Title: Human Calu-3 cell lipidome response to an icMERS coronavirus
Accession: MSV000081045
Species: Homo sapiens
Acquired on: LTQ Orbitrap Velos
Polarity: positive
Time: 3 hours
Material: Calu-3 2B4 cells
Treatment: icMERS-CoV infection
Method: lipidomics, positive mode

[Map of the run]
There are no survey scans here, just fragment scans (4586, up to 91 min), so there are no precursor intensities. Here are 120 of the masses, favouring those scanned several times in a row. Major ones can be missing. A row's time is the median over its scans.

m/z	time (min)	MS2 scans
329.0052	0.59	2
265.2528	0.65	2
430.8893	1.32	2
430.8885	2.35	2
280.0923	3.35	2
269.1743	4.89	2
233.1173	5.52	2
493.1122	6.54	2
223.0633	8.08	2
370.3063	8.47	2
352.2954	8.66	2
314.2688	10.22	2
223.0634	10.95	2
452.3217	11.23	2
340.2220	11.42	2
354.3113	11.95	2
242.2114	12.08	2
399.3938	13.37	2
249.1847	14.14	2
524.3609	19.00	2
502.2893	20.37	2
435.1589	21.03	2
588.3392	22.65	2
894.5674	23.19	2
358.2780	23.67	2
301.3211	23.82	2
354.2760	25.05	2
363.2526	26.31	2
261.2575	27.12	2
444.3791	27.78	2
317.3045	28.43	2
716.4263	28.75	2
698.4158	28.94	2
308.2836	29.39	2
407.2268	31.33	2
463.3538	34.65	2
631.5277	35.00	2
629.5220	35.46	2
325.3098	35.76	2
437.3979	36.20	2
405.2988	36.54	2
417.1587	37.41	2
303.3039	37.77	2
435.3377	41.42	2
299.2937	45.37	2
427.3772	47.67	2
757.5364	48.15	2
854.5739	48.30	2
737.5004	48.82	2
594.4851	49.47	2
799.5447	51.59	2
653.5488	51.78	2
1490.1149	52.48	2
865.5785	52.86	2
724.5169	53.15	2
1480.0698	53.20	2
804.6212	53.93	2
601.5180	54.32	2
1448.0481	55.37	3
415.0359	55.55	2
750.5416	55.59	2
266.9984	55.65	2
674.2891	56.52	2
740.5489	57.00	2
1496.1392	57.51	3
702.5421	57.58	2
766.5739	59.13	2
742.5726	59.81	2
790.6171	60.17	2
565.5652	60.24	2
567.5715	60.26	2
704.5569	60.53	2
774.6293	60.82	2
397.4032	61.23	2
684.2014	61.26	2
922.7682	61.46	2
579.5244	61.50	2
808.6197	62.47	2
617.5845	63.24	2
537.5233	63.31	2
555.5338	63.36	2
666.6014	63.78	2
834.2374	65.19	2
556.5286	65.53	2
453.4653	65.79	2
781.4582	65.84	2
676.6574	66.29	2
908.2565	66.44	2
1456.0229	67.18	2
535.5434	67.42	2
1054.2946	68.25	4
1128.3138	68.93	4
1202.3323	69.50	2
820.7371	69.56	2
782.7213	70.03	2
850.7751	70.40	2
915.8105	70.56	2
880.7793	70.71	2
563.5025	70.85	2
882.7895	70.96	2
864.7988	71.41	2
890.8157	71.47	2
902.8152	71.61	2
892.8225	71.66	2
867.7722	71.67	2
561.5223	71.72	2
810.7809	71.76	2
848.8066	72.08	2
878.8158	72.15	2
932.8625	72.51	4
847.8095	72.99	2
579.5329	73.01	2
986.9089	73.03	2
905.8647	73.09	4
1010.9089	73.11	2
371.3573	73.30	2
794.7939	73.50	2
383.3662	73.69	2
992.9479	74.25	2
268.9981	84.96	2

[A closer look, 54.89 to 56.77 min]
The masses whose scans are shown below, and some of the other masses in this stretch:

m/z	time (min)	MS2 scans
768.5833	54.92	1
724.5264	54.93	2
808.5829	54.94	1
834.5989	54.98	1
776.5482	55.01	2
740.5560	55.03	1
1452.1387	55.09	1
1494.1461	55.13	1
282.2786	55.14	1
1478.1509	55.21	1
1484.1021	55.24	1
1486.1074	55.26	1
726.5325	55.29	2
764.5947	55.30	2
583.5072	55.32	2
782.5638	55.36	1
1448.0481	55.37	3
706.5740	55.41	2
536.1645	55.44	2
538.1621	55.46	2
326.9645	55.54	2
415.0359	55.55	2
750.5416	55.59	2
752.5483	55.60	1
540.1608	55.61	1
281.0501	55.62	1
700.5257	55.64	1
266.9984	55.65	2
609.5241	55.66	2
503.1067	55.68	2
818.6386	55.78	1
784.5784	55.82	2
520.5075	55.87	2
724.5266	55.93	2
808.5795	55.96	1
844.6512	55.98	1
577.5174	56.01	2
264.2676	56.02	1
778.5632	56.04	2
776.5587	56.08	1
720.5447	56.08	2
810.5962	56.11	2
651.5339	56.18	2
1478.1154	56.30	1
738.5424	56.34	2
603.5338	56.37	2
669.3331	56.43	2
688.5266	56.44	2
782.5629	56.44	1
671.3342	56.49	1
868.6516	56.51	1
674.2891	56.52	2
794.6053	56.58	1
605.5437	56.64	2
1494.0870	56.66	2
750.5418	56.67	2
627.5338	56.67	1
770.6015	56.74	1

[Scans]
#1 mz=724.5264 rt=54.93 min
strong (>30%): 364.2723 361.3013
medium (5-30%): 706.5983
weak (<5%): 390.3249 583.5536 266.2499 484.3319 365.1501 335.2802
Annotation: Best ion formula, uncertain: C41H75NO7P+. A better scan would help confirm this. (p = 0.82)

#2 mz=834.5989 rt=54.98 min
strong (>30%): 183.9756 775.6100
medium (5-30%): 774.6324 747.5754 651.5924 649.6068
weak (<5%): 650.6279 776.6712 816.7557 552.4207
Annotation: Best ion formula, uncertain: C48H85NO8P+. A better scan would help confirm this.

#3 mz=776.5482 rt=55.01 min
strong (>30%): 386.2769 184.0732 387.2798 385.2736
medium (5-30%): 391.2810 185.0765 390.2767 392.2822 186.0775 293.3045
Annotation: Best ion formula, uncertain: C45H77NO7P+. The selected precursor is its M+2 isotope peak. (p = 0.76)

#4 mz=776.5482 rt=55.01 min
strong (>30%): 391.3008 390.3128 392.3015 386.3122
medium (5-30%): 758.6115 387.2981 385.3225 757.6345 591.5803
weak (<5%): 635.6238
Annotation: Best ion formula, uncertain: C45H77NO7P+. The selected precursor is its M+2 isotope peak. (p = 0.81)

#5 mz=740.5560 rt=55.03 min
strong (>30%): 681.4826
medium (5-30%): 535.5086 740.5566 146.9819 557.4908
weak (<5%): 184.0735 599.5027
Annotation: Tentatively the lipid PC O-32:1 (C40H80NO7P, [M+Na]+). (p = 0.55).
Assigned peaks:
  146.9819 C2H5NaO4P+
  535.5086 C35H67O3+
  681.4826 C37H71NaO7P+ loss of C3H9N
  740.5566 C40H80NNaO7P+ (precursor)

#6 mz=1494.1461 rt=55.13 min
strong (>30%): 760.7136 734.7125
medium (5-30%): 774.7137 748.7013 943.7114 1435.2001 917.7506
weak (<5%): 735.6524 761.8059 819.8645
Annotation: Best ion formula, uncertain: C80H164N2NaO16P2+. Another ion of the same compound would help confirm this. Some main peaks are unassigned, so the spectrum may be mixed.

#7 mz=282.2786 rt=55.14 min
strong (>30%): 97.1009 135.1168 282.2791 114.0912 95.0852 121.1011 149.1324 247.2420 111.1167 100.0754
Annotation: Tentatively the lipid FA 18:1 amide (C18H35NO, [M+H]+). (p = 0.62).
Assigned peaks:
  95.0852 C7H11+ loss of C11H25NO
  97.1009 C7H13+ loss of C11H23NO
  100.0754 C5H10NO+ loss of C13H26
  111.1167 C8H15+ loss of C10H21NO
  114.0912 C6H12NO+ loss of C12H24
  121.1011 C9H13+
  135.1168 C10H15+
  149.1324 C11H17+
  247.2420 C18H31+ loss of H2O + NH3
  282.2791 C18H36NO+ (precursor)

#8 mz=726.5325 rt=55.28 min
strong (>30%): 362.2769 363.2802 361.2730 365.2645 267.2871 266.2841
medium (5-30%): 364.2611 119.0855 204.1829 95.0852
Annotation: Composition C41H75NO7P+; not identified further. (p = 0.90) Likely class: Glycerophospholipids. The selected precursor is its M+2 isotope peak.

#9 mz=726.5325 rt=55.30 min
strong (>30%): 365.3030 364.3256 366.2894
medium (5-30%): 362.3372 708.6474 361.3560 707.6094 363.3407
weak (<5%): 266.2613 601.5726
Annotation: Best ion formula, uncertain: C41H75NO7P+. The selected precursor is its M+2 isotope peak.

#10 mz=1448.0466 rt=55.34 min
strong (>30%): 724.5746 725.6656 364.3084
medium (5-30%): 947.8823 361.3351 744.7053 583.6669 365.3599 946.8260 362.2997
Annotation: Best ion formula, uncertain: C82H149N2O14P2+. Another ion of the same compound would help confirm this. Some main peaks are unassigned, so the spectrum may be mixed.

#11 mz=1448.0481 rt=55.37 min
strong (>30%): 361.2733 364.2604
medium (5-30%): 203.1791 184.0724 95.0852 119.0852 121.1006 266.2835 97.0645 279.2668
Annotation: Tentatively the lipid PE O-36:5 (C41H74NO7P, [2M+H]+). Another ion of the same compound would help confirm this. (p = 0.52).
Assigned peaks:
  95.0852 C7H11+
  97.0645 C6H9O+
  119.0852 C9H11+
  121.1006 C9H13+
  184.0724 C5H15NO4P+
  203.1791 C15H23+
  266.2835 C18H36N+
  361.2733 C23H37O3+
  364.2604 C18H39NO4P+

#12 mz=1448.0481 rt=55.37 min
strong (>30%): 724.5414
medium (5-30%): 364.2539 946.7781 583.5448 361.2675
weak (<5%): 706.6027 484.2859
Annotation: Composition C82H149N2O14P2+; not identified further. Another ion of the same compound would help confirm this. Some main peaks are unassigned, so the spectrum may be mixed.

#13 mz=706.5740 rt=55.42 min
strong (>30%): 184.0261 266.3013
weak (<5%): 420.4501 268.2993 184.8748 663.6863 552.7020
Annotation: Best ion formula, uncertain: C39H81NO7P+. A better scan would help confirm this. Some main peaks are unassigned, so the spectrum may be mixed.

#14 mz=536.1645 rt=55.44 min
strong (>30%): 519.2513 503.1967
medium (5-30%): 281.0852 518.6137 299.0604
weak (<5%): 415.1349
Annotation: Reads as siloxane background ion. A better scan would help confirm this. (p = 0.93)

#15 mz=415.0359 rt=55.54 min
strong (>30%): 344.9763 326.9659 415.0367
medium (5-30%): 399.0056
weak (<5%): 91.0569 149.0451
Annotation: Reads as inorganic or metal-containing ion. (p = 0.80)

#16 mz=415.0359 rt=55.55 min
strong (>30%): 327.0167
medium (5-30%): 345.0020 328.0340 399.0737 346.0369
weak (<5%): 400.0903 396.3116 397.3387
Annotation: Reads as inorganic or metal-containing ion. A better scan would help confirm this. (p = 0.78)

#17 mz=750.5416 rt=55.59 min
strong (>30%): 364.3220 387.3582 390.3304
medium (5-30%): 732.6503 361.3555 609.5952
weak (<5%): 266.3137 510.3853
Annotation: Best ion formula, uncertain: C43H77NO7P+. A better scan would help confirm this.

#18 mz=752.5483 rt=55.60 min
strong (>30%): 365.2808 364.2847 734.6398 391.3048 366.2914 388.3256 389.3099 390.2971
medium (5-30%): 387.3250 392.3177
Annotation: Tentatively the lipid PE 38:4 (C43H78NO8P, [M+H-H2O]+). The selected precursor is its M+2 isotope peak. (p = 0.54)

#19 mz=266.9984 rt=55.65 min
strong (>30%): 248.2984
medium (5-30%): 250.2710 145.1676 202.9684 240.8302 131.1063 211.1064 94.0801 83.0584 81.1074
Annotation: Reads as inorganic or metal-containing ion. A better scan would help confirm this. (p = 0.78)

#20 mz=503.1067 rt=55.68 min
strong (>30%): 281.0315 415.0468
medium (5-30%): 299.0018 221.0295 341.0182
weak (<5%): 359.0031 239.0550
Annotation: Reads as siloxane background ion. A better scan would help confirm this. (p = 0.93)

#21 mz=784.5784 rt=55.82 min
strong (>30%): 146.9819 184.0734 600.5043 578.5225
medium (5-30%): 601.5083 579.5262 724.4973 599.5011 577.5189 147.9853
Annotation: No formula scored well. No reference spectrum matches. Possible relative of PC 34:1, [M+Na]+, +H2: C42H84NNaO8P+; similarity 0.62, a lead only.

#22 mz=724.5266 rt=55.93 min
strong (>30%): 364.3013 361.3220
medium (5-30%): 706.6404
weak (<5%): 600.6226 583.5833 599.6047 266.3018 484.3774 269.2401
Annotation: Composition C41H75NO7P+; not identified further. A better scan would help confirm this.

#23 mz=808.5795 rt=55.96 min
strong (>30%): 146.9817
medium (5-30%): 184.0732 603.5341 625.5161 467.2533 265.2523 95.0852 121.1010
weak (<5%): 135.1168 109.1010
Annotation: Tentatively the lipid PC 36:2 (C44H84NO8P, [M+Na]+). A better scan would help confirm this. (p = 0.65).
Assigned peaks:
  95.0852 C7H11+
  109.1010 C8H13+
  121.1010 C9H13+
  135.1168 C10H15+
  146.9817 C2H5NaO4P+
  265.2523 C18H33O+
  467.2533 C23H41NaO6P+

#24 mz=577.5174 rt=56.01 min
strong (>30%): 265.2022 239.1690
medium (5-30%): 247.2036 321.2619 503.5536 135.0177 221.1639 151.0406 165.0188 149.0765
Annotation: Best ion formula, uncertain: C37H69O4+. A better scan would help confirm this. Some main peaks are unassigned, so the spectrum may be mixed.

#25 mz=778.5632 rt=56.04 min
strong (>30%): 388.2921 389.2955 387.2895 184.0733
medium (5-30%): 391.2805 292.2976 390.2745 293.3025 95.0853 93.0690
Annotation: Small ions: 95.0853 C7H11+. No formula scored well. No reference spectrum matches.

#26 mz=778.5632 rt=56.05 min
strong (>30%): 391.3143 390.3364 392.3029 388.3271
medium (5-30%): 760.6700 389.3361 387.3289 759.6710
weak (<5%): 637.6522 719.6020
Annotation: Best ion formula, uncertain: C45H79NO7P+. The selected precursor is its M+2 isotope peak.

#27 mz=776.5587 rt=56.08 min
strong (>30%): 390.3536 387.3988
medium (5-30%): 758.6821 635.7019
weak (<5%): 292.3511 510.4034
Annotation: Best ion formula, uncertain: C45H79NO7P+. A better scan would help confirm this. Some main peaks are unassigned, so the spectrum may be mixed.

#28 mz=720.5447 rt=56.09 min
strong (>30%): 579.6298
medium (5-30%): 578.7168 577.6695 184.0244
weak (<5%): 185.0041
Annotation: Best ion formula, uncertain: C39H77NO8P+. The selected precursor is its M+2 isotope peak.

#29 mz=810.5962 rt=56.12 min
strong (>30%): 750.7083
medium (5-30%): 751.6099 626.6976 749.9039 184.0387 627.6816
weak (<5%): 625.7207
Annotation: Composition C46H85NO8P+; not identified further. A better scan would help confirm this. Some main peaks are unassigned, so the spectrum may be mixed.

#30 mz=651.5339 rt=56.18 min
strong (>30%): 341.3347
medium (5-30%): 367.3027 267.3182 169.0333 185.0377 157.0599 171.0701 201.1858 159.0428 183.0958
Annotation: Composition C43H71O4+; not identified further. A better scan would help confirm this. Some main peaks are unassigned, so the spectrum may be mixed.

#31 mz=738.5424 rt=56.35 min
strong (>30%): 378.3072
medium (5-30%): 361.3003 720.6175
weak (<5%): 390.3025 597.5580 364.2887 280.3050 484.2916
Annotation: Best ion formula, uncertain: C42H77NO7P+. A better scan would help confirm this.

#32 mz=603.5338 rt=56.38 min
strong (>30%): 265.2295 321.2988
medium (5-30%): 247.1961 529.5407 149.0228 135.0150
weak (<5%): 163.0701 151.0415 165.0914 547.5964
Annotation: Composition C39H71O4+; not identified further. A better scan would help confirm this. Some main peaks are unassigned, so the spectrum may be mixed.

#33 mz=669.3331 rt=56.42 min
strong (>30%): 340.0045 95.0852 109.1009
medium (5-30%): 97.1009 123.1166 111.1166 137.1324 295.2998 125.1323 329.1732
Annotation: Small ions: 137.1324 C10H17+, 125.1323 C9H17+, 123.1166 C9H15+, 111.1166 C8H15+, 109.1009 C8H13+, 97.1009 C7H13+, 95.0852 C7H11+. No formula scored well. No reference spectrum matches.

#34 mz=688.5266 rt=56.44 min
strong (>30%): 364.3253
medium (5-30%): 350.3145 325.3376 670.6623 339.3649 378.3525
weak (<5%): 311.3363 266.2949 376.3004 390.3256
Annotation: Composition C38H75NO7P+; not identified further. (p = 0.98) Likely class: Glycerophospholipids. A better scan would help confirm this.

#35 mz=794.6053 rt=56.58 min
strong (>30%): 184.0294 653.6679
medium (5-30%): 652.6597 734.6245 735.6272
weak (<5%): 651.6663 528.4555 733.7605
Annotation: Best ion formula, uncertain: C46H85NO7P+. A better scan would help confirm this.

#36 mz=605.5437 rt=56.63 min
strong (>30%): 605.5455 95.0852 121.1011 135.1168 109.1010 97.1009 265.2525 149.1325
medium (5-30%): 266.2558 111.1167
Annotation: Small ions: 149.1325 C11H17+, 135.1168 C10H15+, 121.1011 C9H13+, 111.1167 C8H15+, 109.1010 C8H13+, 97.1009 C7H13+, 95.0852 C7H11+. No formula scored well. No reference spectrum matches.

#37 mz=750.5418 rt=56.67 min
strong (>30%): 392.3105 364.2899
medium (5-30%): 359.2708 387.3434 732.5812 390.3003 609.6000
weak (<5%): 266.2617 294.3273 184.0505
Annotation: Best ion formula, uncertain: C43H77NO7P+. A better scan would help confirm this.

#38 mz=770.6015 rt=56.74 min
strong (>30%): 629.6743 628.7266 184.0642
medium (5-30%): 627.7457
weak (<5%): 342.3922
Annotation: Best ion formula, uncertain: C44H85NO7P+. A better scan would help confirm this. Some main peaks are unassigned, so the spectrum may be mixed.

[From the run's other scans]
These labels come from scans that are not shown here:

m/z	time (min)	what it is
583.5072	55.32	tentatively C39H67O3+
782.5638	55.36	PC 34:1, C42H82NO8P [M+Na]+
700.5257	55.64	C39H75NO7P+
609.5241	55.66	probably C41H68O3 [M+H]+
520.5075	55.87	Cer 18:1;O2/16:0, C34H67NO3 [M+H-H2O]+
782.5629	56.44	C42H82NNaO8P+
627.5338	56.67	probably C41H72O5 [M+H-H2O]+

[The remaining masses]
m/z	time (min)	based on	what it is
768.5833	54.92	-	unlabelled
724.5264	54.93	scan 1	tentatively C41H75NO7P+
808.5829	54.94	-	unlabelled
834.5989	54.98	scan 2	tentatively C48H85NO8P+
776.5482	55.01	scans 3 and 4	perhaps an isotope peak of C45H77NO7P+
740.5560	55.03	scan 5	tentatively PC O-32:1, C40H80NO7P [M+Na]+
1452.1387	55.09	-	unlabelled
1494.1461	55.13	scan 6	tentatively C80H164N2NaO16P2+ (the spectrum may be mixed)
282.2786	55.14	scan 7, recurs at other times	tentatively FA 18:1 amide, C18H35NO [M+H]+, usually a lab contaminant (perhaps background, or a peak's tail)
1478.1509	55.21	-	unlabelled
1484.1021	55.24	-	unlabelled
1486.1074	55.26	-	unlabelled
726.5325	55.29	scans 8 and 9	perhaps an isotope peak of C41H75NO7P+
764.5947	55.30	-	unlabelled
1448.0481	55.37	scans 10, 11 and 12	tentatively PE O-36:5, C41H74NO7P [2M+H]+
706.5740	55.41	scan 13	tentatively C39H81NO7P+ (the spectrum may be mixed)
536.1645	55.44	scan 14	probably a siloxane background ion
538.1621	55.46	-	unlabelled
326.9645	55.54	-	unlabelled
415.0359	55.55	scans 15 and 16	probably an inorganic or metal-containing ion
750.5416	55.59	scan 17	tentatively C43H77NO7P+
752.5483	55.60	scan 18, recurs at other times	perhaps an isotope peak of C43H77NO7P+ (perhaps background, or a peak's tail)
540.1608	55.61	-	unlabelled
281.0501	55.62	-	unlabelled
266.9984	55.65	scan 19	probably an inorganic or metal-containing ion
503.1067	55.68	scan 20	probably a siloxane background ion
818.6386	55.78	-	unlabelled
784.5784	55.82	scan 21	unlabelled
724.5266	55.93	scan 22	probably C41H75NO7P+
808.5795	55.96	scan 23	tentatively PC 36:2, C44H84NO8P [M+Na]+
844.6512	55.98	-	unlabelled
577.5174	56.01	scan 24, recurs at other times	tentatively C37H69O4+ (the spectrum may be mixed) (perhaps background, or a peak's tail)
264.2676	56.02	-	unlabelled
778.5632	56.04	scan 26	perhaps an isotope peak of C45H79NO7P+
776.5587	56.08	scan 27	tentatively C45H79NO7P+ (the spectrum may be mixed)
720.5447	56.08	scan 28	perhaps an isotope peak of C39H77NO8P+
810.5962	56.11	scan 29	probably C46H85NO8P+ (the spectrum may be mixed)
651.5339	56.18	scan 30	probably C43H71O4+ (the spectrum may be mixed)
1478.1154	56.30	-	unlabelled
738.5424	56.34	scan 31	tentatively C42H77NO7P+
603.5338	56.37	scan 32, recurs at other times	probably C39H71O4+ (the spectrum may be mixed) (perhaps background, or a peak's tail)
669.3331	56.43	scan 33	unlabelled
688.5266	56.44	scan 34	probably C38H75NO7P+
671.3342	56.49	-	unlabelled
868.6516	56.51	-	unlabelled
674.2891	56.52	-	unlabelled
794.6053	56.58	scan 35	tentatively C46H85NO7P+
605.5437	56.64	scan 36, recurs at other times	unlabelled (perhaps background, or a peak's tail)
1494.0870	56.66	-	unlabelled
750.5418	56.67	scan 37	tentatively C43H77NO7P+
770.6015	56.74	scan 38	tentatively C44H85NO7P+ (the spectrum may be mixed)